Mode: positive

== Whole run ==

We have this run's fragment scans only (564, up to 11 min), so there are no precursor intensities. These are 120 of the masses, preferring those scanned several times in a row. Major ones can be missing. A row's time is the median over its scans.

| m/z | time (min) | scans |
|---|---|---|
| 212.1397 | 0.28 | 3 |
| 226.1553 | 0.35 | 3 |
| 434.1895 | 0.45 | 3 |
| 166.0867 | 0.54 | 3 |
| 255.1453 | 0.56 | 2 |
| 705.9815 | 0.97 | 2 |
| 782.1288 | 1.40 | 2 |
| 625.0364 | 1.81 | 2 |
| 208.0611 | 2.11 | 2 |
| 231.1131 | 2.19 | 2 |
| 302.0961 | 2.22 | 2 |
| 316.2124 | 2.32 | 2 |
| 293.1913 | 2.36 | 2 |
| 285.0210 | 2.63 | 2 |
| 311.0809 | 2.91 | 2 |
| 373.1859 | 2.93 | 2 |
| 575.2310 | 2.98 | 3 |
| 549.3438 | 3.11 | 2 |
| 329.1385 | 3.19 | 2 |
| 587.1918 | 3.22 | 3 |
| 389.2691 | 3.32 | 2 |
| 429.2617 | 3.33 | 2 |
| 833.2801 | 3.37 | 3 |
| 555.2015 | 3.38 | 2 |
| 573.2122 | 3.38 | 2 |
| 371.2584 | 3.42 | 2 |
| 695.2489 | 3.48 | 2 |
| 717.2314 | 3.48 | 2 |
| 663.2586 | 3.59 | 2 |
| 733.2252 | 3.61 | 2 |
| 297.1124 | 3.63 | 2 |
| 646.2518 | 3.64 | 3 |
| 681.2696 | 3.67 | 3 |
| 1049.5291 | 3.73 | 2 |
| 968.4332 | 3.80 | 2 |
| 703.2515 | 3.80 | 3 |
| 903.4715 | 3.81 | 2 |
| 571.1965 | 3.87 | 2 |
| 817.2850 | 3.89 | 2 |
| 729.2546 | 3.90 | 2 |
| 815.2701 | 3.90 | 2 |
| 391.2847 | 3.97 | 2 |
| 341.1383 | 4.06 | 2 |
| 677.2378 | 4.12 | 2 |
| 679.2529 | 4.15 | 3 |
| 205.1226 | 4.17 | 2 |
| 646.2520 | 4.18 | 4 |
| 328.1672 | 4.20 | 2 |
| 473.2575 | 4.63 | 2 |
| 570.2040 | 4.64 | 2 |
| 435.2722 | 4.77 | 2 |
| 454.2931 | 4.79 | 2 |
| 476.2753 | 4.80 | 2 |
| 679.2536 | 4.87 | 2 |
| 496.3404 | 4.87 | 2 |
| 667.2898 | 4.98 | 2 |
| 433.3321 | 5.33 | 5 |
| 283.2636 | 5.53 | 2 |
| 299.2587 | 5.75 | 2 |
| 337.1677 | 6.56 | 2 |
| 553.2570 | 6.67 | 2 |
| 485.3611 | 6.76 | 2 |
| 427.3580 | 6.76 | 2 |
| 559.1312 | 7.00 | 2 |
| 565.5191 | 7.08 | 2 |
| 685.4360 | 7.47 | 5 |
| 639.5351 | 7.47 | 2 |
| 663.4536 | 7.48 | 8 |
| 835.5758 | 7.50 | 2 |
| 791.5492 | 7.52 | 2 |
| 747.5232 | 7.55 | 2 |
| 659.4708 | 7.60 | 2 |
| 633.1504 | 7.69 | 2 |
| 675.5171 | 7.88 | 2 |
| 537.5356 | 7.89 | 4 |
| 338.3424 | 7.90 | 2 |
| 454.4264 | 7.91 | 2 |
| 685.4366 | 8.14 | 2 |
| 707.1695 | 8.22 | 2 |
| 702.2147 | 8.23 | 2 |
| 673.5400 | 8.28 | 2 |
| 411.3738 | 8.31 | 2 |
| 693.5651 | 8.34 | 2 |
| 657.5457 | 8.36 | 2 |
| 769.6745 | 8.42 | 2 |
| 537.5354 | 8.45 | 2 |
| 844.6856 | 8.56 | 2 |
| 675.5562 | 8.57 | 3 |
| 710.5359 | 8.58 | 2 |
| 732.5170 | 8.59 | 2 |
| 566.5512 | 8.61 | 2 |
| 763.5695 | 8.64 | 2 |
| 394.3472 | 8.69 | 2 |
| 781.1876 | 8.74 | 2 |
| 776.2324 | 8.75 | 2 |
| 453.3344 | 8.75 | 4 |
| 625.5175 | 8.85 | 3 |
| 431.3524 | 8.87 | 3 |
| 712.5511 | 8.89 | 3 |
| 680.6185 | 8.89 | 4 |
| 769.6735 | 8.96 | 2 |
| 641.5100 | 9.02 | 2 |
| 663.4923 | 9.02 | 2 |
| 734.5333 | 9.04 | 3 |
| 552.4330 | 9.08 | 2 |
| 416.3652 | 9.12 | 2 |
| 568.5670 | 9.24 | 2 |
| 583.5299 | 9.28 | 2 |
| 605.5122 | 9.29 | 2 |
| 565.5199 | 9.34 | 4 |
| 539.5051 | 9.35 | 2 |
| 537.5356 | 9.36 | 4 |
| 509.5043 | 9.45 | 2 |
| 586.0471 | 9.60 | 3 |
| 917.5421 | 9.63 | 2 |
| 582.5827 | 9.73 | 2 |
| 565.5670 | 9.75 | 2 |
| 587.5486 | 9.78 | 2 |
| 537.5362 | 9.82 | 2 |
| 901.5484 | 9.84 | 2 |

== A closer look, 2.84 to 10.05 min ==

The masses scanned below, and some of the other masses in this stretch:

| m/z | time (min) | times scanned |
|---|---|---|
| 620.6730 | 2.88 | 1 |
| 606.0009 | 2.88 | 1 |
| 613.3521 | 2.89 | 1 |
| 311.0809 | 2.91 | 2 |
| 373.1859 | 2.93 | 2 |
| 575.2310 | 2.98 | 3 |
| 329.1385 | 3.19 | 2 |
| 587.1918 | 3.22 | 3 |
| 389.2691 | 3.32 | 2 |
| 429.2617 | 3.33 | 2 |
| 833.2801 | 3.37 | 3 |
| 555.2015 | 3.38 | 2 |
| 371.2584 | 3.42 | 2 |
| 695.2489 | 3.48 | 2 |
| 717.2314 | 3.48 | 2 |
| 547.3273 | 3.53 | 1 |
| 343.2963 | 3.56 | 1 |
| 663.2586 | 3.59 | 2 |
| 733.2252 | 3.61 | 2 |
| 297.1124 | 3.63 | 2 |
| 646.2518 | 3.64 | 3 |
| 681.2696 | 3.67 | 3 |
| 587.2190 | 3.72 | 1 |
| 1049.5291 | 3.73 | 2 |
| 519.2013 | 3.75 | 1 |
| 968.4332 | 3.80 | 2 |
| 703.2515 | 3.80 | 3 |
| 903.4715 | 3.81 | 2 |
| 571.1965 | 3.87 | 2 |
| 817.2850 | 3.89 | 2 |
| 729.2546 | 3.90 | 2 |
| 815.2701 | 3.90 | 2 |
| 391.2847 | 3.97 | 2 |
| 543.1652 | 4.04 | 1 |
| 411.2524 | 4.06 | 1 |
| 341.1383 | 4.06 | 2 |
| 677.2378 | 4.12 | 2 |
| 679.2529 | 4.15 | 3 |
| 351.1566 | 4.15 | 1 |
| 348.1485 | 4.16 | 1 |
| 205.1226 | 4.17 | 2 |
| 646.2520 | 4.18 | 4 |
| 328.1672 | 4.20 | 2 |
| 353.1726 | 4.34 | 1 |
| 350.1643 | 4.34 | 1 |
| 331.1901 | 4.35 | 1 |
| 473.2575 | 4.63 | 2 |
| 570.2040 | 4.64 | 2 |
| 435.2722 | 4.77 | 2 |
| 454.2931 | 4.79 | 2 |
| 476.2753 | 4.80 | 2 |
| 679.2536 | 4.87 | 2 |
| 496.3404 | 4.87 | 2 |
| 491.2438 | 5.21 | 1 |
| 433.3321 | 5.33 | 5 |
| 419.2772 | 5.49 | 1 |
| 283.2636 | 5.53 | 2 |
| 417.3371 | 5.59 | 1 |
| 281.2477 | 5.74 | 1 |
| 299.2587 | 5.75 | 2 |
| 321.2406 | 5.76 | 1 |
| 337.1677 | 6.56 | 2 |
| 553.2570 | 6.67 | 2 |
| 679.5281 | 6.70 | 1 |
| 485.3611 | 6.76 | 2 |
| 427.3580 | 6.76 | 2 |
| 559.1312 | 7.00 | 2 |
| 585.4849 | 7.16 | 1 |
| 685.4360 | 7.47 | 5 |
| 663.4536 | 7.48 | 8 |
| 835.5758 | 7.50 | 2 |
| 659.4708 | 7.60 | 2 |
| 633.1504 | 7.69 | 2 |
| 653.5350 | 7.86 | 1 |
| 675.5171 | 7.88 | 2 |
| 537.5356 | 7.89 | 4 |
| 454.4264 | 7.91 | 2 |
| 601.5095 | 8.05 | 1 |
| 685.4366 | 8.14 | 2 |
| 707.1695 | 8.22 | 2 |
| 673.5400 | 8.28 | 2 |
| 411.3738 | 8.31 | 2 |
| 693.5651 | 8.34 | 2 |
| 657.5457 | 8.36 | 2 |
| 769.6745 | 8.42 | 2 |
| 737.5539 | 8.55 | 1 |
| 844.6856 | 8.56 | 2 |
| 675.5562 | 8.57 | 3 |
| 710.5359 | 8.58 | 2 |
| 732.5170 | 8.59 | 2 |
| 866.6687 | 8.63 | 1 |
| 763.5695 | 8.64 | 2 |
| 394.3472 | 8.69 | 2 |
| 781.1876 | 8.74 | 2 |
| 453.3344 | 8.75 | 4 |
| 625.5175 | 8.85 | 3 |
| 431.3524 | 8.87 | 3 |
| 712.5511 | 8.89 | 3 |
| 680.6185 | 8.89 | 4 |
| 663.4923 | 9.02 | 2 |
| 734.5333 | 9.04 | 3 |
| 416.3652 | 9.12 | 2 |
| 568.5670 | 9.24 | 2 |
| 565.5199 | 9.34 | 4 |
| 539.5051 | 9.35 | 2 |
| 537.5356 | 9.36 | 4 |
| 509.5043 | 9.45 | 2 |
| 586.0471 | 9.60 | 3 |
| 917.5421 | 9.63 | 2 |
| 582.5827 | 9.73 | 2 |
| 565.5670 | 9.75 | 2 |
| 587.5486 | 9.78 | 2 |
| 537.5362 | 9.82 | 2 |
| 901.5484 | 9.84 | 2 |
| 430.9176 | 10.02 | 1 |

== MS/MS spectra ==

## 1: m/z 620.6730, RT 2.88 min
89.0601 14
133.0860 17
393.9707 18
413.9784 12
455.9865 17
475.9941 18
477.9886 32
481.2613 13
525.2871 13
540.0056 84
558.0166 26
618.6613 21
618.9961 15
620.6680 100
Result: Likely inorganic or metal-containing ion. This scan alone may not settle the call. Estimated probability 0.76.

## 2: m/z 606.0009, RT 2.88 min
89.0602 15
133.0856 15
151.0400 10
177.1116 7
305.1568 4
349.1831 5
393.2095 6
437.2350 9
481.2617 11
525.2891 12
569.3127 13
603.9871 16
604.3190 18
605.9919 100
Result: Small ions: 89.0602 C4H9O2+. Formula: undetermined. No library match.

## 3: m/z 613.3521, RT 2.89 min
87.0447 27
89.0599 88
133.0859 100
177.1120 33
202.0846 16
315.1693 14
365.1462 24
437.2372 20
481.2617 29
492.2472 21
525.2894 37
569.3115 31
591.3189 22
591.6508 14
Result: Ion formula probably C33H47N4O7+. The selected precursor is its M+2 isotope peak. Estimated probability 0.54.

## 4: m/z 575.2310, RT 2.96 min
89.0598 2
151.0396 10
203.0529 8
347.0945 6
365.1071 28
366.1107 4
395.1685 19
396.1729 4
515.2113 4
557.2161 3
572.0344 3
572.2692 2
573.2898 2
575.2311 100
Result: Ion formula probably C24H40NaO14+. Estimated probability 0.72.
Peaks:
575.2311: C24H40NaO14+ precursor
515.2113: C22H36NaO12+ loss of C2H4O2
395.1685: C18H28NaO8+ loss of C6H12O6
365.1071: C12H22NaO11+
347.0945: C12H20NaO10+
203.0529: C6H12NaO6+
151.0396: C8H7O3+
89.0598: C4H9O2+

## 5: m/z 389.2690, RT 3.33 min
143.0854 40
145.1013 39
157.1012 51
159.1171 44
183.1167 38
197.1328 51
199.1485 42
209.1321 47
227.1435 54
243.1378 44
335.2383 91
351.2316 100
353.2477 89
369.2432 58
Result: Ion formula C24H37O4+; adduct and structure open. Estimated probability 1.00. Likely class: Steroids and steroid derivatives.
Peaks:
353.2477: C24H33O2+ loss of 2 H2O
335.2383: C24H31O+ loss of 3 H2O
243.1378: C16H19O2+ loss of C8H18O2
227.1435: C16H19O+ loss of C8H18O3
209.1321: C16H17+
199.1485: C15H19+ loss of C9H18O4
197.1328: C15H17+ loss of C9H20O4
183.1167: C14H15+
159.1171: C12H15+
157.1012: C12H13+
145.1013: C11H13+
143.0854: C11H11+

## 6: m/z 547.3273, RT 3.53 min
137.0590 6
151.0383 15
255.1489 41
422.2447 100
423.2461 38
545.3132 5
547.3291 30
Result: C32H43N4O4+; most likely C32H42N4O4 as [M+H]+. No structure assigned. Estimated probability 0.78. Likely class: Tetrapyrroles and derivatives.
Peaks:
547.3291: C32H43N4O4+ precursor
422.2447: C25H32N3O3+ loss of C7H11NO
255.1489: C16H19N2O+
151.0383: C8H7O3+
137.0590: C8H9O2+

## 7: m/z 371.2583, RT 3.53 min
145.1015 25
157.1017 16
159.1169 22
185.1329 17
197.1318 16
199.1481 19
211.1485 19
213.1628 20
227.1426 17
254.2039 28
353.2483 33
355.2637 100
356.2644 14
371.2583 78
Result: C24H35O3+; most likely C24H38O5 as [M+H-2H2O]+. No structure assigned. Estimated probability 0.90. Likely class: Steroids and steroid derivatives.
Peaks:
371.2583: C24H35O3+ precursor
353.2483: C24H33O2+ loss of H2O
254.2039: C19H26+•
227.1426: C16H19O+ loss of C8H16O2
211.1485: C16H19+ loss of C8H16O3
199.1481: C15H19+ loss of C9H16O3
197.1318: C15H17+ loss of C9H18O3
185.1329: C14H17+ loss of C10H18O3
159.1169: C12H15+
157.1017: C12H13+
145.1015: C11H13+

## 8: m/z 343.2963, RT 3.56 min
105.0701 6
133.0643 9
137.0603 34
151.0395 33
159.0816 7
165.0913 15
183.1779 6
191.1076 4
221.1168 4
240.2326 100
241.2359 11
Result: Ion formula C19H39N2O3+; adduct and structure open. Estimated probability 0.95. Likely class: Carboxylic acids and derivatives. This scan alone may not settle the call.
Peaks:
240.2326: C15H30NO+ loss of C4H9NO2
165.0913: C10H13O2+
159.0816: C11H11O+
137.0603: C8H9O2+
133.0643: C9H9O+
105.0701: C8H9+

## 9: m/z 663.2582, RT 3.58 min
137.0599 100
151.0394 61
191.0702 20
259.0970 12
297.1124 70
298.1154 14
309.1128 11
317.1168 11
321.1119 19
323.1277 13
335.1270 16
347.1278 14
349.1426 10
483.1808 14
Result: Ion formula probably C40H39O9+. Estimated probability 0.59.
Peaks:
483.1808: C30H27O6+ loss of C10H12O3
347.1278: C22H19O4+
323.1277: C20H19O4+
321.1119: C20H17O4+
317.1168: C21H17O3+
309.1128: C19H17O4+
297.1124: C18H17O4+
259.0970: C15H15O4+
191.0702: C11H11O3+
151.0394: C8H7O3+
137.0599: C8H9O2+

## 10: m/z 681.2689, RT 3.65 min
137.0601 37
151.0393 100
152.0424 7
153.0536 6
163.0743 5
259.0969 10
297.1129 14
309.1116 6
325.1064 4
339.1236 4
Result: [M+H]+ of C40H40O10; best candidate, uncertain: Ramonanin B, (rel)-, C=C1C(c2ccc(O)c(OC)c2)OC(c2ccc(O)c(OC)c2)C12CCC1=C(C2)C(c2ccc(O)c(OC)c2)OC1c1ccc(O)c(OC)c1. Estimated probability 0.68.
Ranked candidates for C40H40O10 [M+H]+:
Ramonanin B, (rel)-, C=C1C(c2ccc(O)c(OC)c2)OC(c2ccc(O)c(OC)c2)C12CCC1=C(C2)C(c2ccc(O)c(OC)c2)OC1c1ccc(O)c(OC)c1 (0.68)
not listed (0.32)
Peaks:
339.1236: C20H19O5+
309.1116: C19H17O4+
297.1129: C18H17O4+
259.0969: C15H15O4+
151.0393: C8H7O3+
137.0601: C8H9O2+

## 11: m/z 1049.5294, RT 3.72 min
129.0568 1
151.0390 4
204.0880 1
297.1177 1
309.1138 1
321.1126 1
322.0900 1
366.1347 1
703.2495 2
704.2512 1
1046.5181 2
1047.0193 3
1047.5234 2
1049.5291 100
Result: Ion formula C52H82NaO20+; adduct and structure open. Another ion of the same compound would help confirm this.

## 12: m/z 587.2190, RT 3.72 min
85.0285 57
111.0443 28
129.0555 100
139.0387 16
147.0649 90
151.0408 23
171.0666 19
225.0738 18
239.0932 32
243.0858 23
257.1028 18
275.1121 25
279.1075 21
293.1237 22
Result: Ion formula probably C23H39O17+. Estimated probability 0.65.
Peaks:
293.1237: C12H21O8+
279.1075: C11H19O8+
275.1121: C12H19O7+
257.1028: C12H17O6+
243.0858: C11H15O6+
147.0649: C6H11O4+
139.0387: C7H7O3+
129.0555: C6H9O3+
111.0443: C6H7O2+
85.0285: C4H5O2+

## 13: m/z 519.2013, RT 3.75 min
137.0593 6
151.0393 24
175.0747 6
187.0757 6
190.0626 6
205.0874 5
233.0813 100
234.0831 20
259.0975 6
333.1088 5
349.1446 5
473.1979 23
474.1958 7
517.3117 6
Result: Ion formula probably C30H31O8+. Estimated probability 0.89.
Peaks:
473.1979: C29H29O6+ loss of CH2O2
349.1446: C22H21O4+ loss of C8H10O4
259.0975: C15H15O4+
233.0813: C13H13O4+
187.0757: C12H11O2+
175.0747: C11H11O2+
151.0393: C8H7O3+
137.0593: C8H9O2+

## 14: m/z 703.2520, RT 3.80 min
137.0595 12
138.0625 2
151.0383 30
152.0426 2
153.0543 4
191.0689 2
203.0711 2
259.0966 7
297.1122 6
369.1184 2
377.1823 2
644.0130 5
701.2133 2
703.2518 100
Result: Ion formula probably C40H40NaO10+. Estimated probability 0.69.
Peaks:
703.2518: C40H40NaO10+ precursor
377.1823: C17H29O9+
369.1184: C17H21O9+
297.1122: C18H17O4+
259.0966: C15H15O4+
203.0711: C12H11O3+
191.0689: C9H12NaO3+
153.0543: C8H9O3+
151.0383: C8H7O3+
137.0595: C8H9O2+

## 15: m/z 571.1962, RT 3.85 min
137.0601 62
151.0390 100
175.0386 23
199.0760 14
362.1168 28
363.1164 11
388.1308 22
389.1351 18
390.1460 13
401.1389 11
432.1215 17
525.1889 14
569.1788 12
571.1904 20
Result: Small ions: 137.0601 C8H9O2+. Formula candidates: C28H32ClN4O7+, score 0.10. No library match.

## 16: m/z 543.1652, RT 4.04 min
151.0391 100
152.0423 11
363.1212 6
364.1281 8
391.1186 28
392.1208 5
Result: Ion formula probably C31H27O9+. Estimated probability 0.53.
Peaks:
391.1186: C23H19O6+ loss of C8H8O3
151.0391: C8H7O3+

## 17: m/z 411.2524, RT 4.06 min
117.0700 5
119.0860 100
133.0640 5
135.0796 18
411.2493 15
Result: Ion formula probably C24H36NaO4+. This scan alone may not settle the call. Estimated probability 0.71.
Peaks:
411.2493: C24H36NaO4+ precursor
133.0640: C9H9O+
119.0860: C9H11+
117.0700: C9H9+

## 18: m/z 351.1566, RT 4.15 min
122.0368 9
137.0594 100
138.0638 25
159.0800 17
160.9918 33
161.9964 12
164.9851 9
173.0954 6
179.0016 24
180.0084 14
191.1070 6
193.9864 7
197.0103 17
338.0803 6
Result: C20H24NaO4+; most likely C20H24O4 as [M+Na]+. No structure assigned.

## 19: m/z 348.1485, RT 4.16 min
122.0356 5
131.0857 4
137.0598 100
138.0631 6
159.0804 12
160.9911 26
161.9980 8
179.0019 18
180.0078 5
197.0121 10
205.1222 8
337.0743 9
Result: Probably not a sample metabolite as such: calcium adduct ion, CaC17H26NO4+. Estimated probability 0.52.

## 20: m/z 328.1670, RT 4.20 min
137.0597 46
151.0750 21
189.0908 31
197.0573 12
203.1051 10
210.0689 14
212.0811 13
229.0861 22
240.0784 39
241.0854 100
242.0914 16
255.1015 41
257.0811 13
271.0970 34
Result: Probably not a sample metabolite as such: calcium adduct ion, CaC14H28N2O4+. Estimated probability 0.60.

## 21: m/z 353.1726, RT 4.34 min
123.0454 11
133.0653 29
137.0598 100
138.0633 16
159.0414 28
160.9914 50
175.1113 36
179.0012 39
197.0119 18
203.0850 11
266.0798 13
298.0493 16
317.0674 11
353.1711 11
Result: Tentatively dihydroguaiaretic acid, COc1cc(CC(C)C(C)Cc2ccc(O)c(OC)c2)ccc1O or a related isomer (C20H26O4, [M+Na]+). Estimated probability 0.51.
Ranked candidates for C20H26O4 [M+Na]+:
dihydroguaiaretic acid, COc1cc(CC(C)C(C)Cc2ccc(O)c(OC)c2)ccc1O (0.38)
COc1cc(C(c2ccc(O)c(OC)c2)C(C)C(C)C)ccc1O (0.04)
not listed (0.58)
Peaks:
353.1711: C20H26NaO4+ precursor
175.1113: C12H15O+ loss of C8H11NaO3
159.0414: C8H8NaO2+ loss of C12H18O2
137.0598: C8H9O2+
133.0653: C9H9O+

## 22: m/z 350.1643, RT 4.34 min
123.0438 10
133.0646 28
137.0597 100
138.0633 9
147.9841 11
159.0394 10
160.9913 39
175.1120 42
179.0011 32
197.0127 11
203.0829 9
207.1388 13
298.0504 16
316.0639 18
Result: Small ions: 133.0646 C9H9O+, 123.0438 C7H7O2+. Formula: undetermined. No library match.

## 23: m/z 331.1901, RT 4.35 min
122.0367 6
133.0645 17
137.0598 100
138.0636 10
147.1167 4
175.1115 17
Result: Comes out with scan 21, and together they fit one molecule, C20H26O4, as [M+Na]+ there and [M+H]+ here. Likely dihydroguaiaretic acid, COc1cc(CC(C)C(C)Cc2ccc(O)c(OC)c2)ccc1O (C20H26O4, [M+H]+). Estimated probability 0.73. Likely class: Dibenzylbutane lignans.
Ranked candidates for C20H26O4 [M+H]+:
dihydroguaiaretic acid, COc1cc(CC(C)C(C)Cc2ccc(O)c(OC)c2)ccc1O (0.73)
not listed (0.27)
Peaks:
175.1115: C12H15O+ loss of C8H12O3
147.1167: C11H15+ loss of C9H12O4
137.0598: C8H9O2+ loss of C12H18O2
133.0645: C9H9O+ loss of C11H18O3

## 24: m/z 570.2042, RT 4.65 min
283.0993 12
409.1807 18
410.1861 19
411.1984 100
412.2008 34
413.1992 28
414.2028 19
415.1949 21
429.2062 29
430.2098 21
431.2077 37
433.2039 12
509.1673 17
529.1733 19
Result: Formula candidates: C30H31F3N3O3S+, score 0.59. If right, neutral C30H30F3N3O3S, [M+H]+. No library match.

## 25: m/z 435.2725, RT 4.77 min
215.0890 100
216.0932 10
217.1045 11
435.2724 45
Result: Formula candidates: C23H40NaO6+, score 0.12. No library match.

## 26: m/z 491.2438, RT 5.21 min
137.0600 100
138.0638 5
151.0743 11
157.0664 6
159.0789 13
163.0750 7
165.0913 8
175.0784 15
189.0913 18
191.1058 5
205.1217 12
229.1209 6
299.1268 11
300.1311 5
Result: Small ions: 165.0913 C10H13O2+, 137.0600 C8H9O2+. Formula: undetermined. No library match.

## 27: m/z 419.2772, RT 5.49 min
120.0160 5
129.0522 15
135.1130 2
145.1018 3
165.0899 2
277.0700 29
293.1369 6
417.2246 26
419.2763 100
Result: Small ions: 145.1018 C11H13+, 135.1130 C5H15N2O2+. Formula: undetermined. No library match.

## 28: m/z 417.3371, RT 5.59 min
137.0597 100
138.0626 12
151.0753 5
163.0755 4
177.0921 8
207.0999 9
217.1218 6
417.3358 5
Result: Ion formula probably C27H45O3+. Estimated probability 0.88.
Peaks:
417.3358: C27H45O3+ precursor
217.1218: C14H17O2+
177.0921: C11H13O2+
163.0755: C10H11O2+
151.0753: C9H11O2+
137.0597: C8H9O2+

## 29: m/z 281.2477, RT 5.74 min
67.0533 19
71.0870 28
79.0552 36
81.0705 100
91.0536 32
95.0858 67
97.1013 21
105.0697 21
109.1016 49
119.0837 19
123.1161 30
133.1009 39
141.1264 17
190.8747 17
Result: Tentatively the lipid FA 18:1;O (C18H34O3, [M+H-H2O]+). Estimated probability 0.56.
Peaks:
133.1009: C10H13+
123.1161: C9H15+ loss of C9H18O2
109.1016: C8H13+ loss of C10H20O2
105.0697: C8H9+
97.1013: C7H13+ loss of C11H20O2
95.0858: C7H11+ loss of C11H22O2
91.0536: C7H7+
81.0705: C6H9+
79.0552: C6H7+
67.0533: C5H7+

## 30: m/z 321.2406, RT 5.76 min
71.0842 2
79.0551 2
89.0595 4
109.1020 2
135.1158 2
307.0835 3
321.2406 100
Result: Ion formula probably C18H34NaO3+. This scan alone may not settle the call. Estimated probability 0.89.
Peaks:
321.2406: C18H34NaO3+ precursor
109.1020: C8H13+
79.0551: C6H7+

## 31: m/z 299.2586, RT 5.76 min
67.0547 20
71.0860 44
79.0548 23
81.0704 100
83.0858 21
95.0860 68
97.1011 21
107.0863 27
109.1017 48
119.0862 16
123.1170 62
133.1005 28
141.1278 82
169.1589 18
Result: Comes out with scan 29, and together they fit one molecule, C18H34O3, as [M+H-H2O]+ there and [M+H]+ here. From this scan alone: [M+H]+ of C18H34O3; best candidate, uncertain: 10-Oxooctadecanoic acid, CCCCCCCCC(=O)CCCCCCCCC(=O)O. Estimated probability 0.65. Likely class: Fatty Acyls.
Ranked candidates for C18H34O3 [M+H]+:
10-Oxooctadecanoic acid, CCCCCCCCC(=O)CCCCCCCCC(=O)O (0.65)
not listed (0.35)
Peaks:
169.1589: C11H21O+ loss of C7H14O2
141.1278: C9H17O+ loss of C9H18O2
133.1005: C10H13+
123.1170: C9H15+ loss of C9H20O3
119.0862: C9H11+
109.1017: C8H13+ loss of C10H22O3
107.0863: C8H11+
97.1011: C7H13+
95.0860: C7H11+
83.0858: C6H11+
81.0704: C6H9+
79.0548: C6H7+
71.0860: C5H11+
67.0547: C5H7+

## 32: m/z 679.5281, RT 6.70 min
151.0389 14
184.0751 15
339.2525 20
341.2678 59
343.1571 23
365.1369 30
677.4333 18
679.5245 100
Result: Tentatively CCCCCCCCC=CCCCCCCCC(=O)OC1CCC2(C)C(CCC3C2CC(O)C2(C)C(C(C)CCC(=O)O)CCC32)C1 or a related isomer (C42H72O5, [M+Na]+). Another ion of the same compound would help confirm this. Estimated probability 0.57.
Peaks:
679.5245: C42H72NaO5+ precursor
341.2678: C18H38NaO4+
339.2525: C20H35O4+
151.0389: C8H7O3+

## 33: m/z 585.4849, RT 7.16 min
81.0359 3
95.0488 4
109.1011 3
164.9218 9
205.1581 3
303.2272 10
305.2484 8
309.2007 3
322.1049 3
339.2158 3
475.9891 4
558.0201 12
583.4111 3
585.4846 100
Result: Small ions: 109.1011 C8H13+, 95.0488 C6H7O+. Formula: undetermined. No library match.

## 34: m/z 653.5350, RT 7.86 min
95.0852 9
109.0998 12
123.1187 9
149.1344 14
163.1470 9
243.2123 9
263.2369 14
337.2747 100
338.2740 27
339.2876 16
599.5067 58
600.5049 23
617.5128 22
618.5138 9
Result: Precursor loses 2 H2O to 617.5128. Small ions: 95.0852 C7H11+. Formula: undetermined. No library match.

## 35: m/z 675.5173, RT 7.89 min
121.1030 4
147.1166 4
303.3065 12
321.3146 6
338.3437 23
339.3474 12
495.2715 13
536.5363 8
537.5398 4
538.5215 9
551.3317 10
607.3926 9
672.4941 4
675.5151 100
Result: Ion formula probably C39H72NaO7+. Another ion of the same compound would help confirm this.

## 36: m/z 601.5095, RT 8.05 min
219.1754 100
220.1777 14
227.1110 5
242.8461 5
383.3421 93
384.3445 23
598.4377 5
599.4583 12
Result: Formula candidates: C41H65N2O+, score 0.21. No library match.

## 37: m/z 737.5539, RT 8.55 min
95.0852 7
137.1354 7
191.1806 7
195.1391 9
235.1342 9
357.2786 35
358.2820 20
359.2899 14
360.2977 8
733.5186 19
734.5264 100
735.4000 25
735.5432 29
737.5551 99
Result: Small ions: 95.0852 C7H11+. Formula: undetermined. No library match.

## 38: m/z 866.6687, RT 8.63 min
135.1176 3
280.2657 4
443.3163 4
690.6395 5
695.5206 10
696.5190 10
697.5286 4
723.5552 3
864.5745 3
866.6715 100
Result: Ion formula C48H93NNaO10+; adduct and structure open. Another ion of the same compound would help confirm this.

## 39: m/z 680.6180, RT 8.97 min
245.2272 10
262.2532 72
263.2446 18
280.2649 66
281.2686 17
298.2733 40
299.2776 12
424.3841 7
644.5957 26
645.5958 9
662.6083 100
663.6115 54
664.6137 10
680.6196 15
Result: Tentatively the lipid Cer 42:2;O4 (C42H81NO5, [M+H]+). Estimated probability 0.61.
Peaks:
680.6196: C42H82NO5+ precursor
662.6083: C42H80NO4+ loss of H2O
280.2649: C18H34NO+
262.2532: C18H32N+
245.2272: C18H29+

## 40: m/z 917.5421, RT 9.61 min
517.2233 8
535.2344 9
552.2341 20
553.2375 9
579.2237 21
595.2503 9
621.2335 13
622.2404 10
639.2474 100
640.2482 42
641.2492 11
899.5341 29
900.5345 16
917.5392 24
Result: Ion formula probably C55H73N4O8+. Estimated probability 0.59.
Peaks:
917.5392: C55H73N4O8+ precursor
899.5341: C55H71N4O7+ loss of H2O
639.2474: C35H35N4O8+
621.2335: C35H33N4O7+
579.2237: C33H31N4O6+
552.2341: C29H34N3O8+

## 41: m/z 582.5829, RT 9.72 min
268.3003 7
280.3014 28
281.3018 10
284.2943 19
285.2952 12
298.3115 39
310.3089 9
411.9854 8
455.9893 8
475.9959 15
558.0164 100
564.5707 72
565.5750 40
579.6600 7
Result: Ion formula C37H76NO3+; adduct and structure open. This scan alone may not settle the call.

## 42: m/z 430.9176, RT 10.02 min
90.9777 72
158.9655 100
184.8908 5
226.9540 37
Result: Likely salt cluster ion. Estimated probability 0.84.

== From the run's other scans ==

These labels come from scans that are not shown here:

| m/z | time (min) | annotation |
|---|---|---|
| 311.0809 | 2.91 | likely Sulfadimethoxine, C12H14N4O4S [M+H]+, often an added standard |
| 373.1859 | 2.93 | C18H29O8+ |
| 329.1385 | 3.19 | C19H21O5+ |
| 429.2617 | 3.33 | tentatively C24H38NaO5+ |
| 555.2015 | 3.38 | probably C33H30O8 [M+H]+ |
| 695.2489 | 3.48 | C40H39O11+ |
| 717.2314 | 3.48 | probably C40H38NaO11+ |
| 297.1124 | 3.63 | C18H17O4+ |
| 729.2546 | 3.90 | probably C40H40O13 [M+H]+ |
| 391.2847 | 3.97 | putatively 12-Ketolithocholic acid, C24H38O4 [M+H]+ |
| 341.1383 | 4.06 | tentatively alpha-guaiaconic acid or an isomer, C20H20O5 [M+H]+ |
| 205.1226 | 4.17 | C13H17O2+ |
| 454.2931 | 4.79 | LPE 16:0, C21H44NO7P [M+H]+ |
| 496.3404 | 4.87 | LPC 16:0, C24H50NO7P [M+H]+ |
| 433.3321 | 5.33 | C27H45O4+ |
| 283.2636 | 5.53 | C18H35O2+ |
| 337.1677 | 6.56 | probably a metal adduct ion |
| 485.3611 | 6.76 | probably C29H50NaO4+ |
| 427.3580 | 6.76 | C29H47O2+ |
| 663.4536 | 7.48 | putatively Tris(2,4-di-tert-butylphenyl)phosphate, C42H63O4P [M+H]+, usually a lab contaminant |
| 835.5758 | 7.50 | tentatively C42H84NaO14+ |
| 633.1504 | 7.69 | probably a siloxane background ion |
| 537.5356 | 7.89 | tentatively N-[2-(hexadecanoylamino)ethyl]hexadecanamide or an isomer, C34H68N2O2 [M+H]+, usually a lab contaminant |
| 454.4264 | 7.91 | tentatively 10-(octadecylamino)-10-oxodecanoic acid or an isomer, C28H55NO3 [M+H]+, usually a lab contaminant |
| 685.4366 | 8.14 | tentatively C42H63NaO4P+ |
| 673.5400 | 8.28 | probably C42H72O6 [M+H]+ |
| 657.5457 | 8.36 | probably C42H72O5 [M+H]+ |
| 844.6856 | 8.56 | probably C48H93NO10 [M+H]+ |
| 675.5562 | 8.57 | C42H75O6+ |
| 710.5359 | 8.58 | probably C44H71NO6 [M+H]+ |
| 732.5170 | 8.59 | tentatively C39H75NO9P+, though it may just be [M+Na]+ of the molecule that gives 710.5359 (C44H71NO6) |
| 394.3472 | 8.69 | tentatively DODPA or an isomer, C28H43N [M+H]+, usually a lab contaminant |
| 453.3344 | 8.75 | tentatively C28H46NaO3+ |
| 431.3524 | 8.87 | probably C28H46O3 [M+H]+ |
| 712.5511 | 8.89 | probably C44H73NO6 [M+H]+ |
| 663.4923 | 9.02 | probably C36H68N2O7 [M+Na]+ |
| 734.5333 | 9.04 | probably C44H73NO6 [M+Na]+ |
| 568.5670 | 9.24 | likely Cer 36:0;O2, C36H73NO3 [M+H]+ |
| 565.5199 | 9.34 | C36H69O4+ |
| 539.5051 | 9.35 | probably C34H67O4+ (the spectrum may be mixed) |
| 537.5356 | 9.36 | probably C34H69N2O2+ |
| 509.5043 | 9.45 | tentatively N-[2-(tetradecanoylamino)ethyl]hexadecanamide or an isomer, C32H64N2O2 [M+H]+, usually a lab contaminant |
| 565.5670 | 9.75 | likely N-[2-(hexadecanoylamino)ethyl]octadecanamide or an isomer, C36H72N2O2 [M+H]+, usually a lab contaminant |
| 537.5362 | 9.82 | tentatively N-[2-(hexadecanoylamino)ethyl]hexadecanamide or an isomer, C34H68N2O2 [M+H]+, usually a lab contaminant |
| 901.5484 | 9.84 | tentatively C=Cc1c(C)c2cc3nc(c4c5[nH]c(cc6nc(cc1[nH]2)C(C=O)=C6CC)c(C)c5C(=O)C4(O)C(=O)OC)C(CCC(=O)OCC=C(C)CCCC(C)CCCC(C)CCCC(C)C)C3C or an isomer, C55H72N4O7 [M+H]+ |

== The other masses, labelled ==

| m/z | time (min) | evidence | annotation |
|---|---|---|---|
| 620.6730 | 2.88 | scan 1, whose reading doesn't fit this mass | unknown |
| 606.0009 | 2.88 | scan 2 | unknown |
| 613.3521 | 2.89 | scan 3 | perhaps an isotope peak of C33H47N4O7+ |
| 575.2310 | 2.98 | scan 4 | tentatively C24H40NaO14+ |
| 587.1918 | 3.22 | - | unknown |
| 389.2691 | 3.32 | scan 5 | C24H37O4+ |
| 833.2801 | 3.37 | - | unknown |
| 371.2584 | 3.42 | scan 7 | probably C24H38O5 [M+H-2H2O]+ |
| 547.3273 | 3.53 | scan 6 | probably C32H42N4O4 [M+H]+ |
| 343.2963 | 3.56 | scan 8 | probably C19H39N2O3+ |
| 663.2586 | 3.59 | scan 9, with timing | probably [M+H-H2O]+ of the molecule that gives 681.2696 (tentatively Ramonanin B, (rel)-) |
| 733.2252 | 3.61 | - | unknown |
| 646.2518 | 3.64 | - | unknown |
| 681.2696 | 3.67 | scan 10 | tentatively Ramonanin B, (rel)-, C40H40O10 [M+H]+ |
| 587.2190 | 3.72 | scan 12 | tentatively C23H39O17+ |
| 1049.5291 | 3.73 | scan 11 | probably C52H82NaO20+ |
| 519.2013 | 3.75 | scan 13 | tentatively C30H31O8+ |
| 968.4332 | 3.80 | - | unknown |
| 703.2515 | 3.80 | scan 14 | tentatively C40H40NaO10+ |
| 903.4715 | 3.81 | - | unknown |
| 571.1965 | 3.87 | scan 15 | unknown |
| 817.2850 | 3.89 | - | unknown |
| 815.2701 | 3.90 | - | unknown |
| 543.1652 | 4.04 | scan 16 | tentatively C31H27O9+ |
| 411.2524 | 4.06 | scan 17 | tentatively C24H36NaO4+ |
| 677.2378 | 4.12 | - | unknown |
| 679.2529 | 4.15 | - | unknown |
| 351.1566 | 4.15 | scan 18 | probably C20H24O4 [M+Na]+ |
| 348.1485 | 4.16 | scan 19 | probably a calcium adduct ion |
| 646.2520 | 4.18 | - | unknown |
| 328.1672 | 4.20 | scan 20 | probably a calcium adduct ion |
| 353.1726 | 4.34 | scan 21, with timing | probably [M+Na]+ of the molecule that gives 331.1901 (likely dihydroguaiaretic acid) |
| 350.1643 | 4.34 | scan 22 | unknown |
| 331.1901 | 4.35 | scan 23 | likely dihydroguaiaretic acid, C20H26O4 [M+H]+ |
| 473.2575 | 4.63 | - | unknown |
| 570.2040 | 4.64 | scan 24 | unknown |
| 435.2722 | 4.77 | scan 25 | unknown |
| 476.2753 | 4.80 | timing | probably [M+Na]+ of the molecule that gives 454.2931 (LPE 16:0) |
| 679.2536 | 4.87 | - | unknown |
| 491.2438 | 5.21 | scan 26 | unknown |
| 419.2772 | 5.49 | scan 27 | unknown |
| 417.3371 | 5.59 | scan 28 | tentatively C27H45O3+ |
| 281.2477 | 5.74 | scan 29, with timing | probably [M+H-H2O]+ of the molecule that gives 299.2587 (tentatively 10-Oxooctadecanoic acid) |
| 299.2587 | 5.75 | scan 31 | tentatively 10-Oxooctadecanoic acid, C18H34O3 [M+H]+ |
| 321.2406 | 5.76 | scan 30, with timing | probably [M+Na]+ of the molecule that gives 299.2587 (tentatively 10-Oxooctadecanoic acid) |
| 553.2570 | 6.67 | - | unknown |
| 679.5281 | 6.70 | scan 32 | tentatively CCCCCCCCC=CCCCCCCCC(=O)OC1CCC2(C)C(CCC3C2CC(O)C2(C)C(C(C)CCC(=O)O)CCC32)C1 or an isomer, C42H72O5 [M+Na]+ |
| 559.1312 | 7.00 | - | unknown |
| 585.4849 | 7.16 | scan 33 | unknown |
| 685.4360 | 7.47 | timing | probably [M+Na]+ of the molecule that gives 663.4536 (putatively Tris(2,4-di-tert-butylphenyl)phosphate), usually a lab contaminant |
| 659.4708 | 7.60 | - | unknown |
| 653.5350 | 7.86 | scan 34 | unknown |
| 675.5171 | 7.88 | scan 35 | tentatively C39H72NaO7+ |
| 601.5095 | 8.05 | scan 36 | unknown |
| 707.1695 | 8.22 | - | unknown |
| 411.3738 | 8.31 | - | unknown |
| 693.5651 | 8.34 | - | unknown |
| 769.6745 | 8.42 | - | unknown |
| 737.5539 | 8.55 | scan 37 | unknown |
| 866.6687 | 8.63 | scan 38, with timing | probably [M+Na]+ of the molecule that gives 844.6856 (C48H93NO10) |
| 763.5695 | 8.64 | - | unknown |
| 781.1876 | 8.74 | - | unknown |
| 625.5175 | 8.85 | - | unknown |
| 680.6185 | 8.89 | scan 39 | tentatively Cer 42:2;O4, C42H81NO5 [M+H]+ |
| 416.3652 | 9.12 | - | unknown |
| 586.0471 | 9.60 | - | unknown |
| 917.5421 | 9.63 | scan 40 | tentatively C55H73N4O8+ |
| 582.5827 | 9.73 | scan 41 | probably C37H76NO3+ |
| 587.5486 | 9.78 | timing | probably [M+Na]+ of the molecule that gives 565.5670 (likely N-[2-(hexadecanoylamino)ethyl]octadecanamide or an isomer), usually a lab contaminant |
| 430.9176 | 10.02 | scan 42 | probably a salt cluster ion |

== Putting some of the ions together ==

- At 3.67 min, 2 masses probably come from one molecule, tentatively Ramonanin B, (rel)- (C40H40O10): 681.2696 [M+H]+ and 663.2586 [M+H-H2O]+.
- At 4.35 min, 2 masses probably come from one molecule, likely dihydroguaiaretic acid (C20H26O4): 331.1901 [M+H]+ and 353.1726 [M+Na]+.
- At 4.79 min, 2 masses probably come from one molecule, LPE 16:0 (C21H44NO7P): 454.2931 [M+H]+ and 476.2753 [M+Na]+.
- At 5.75 min, 3 masses probably come from one molecule, tentatively 10-Oxooctadecanoic acid (C18H34O3): 299.2587 [M+H]+, 321.2406 [M+Na]+ and 281.2477 [M+H-H2O]+.
- At 7.48 min, 2 masses probably come from one molecule, putatively Tris(2,4-di-tert-butylphenyl)phosphate (C42H63O4P), usually a lab contaminant: 663.4536 [M+H]+ and 685.4360 [M+Na]+.
- At 8.56 min, 2 masses probably come from one molecule, C48H93NO10: 844.6856 [M+H]+ and 866.6687 [M+Na]+.
- At 9.75 min, 2 masses probably come from one molecule, likely N-[2-(hexadecanoylamino)ethyl]octadecanamide or an isomer (C36H72N2O2), usually a lab contaminant: 565.5670 [M+H]+ and 587.5486 [M+Na]+.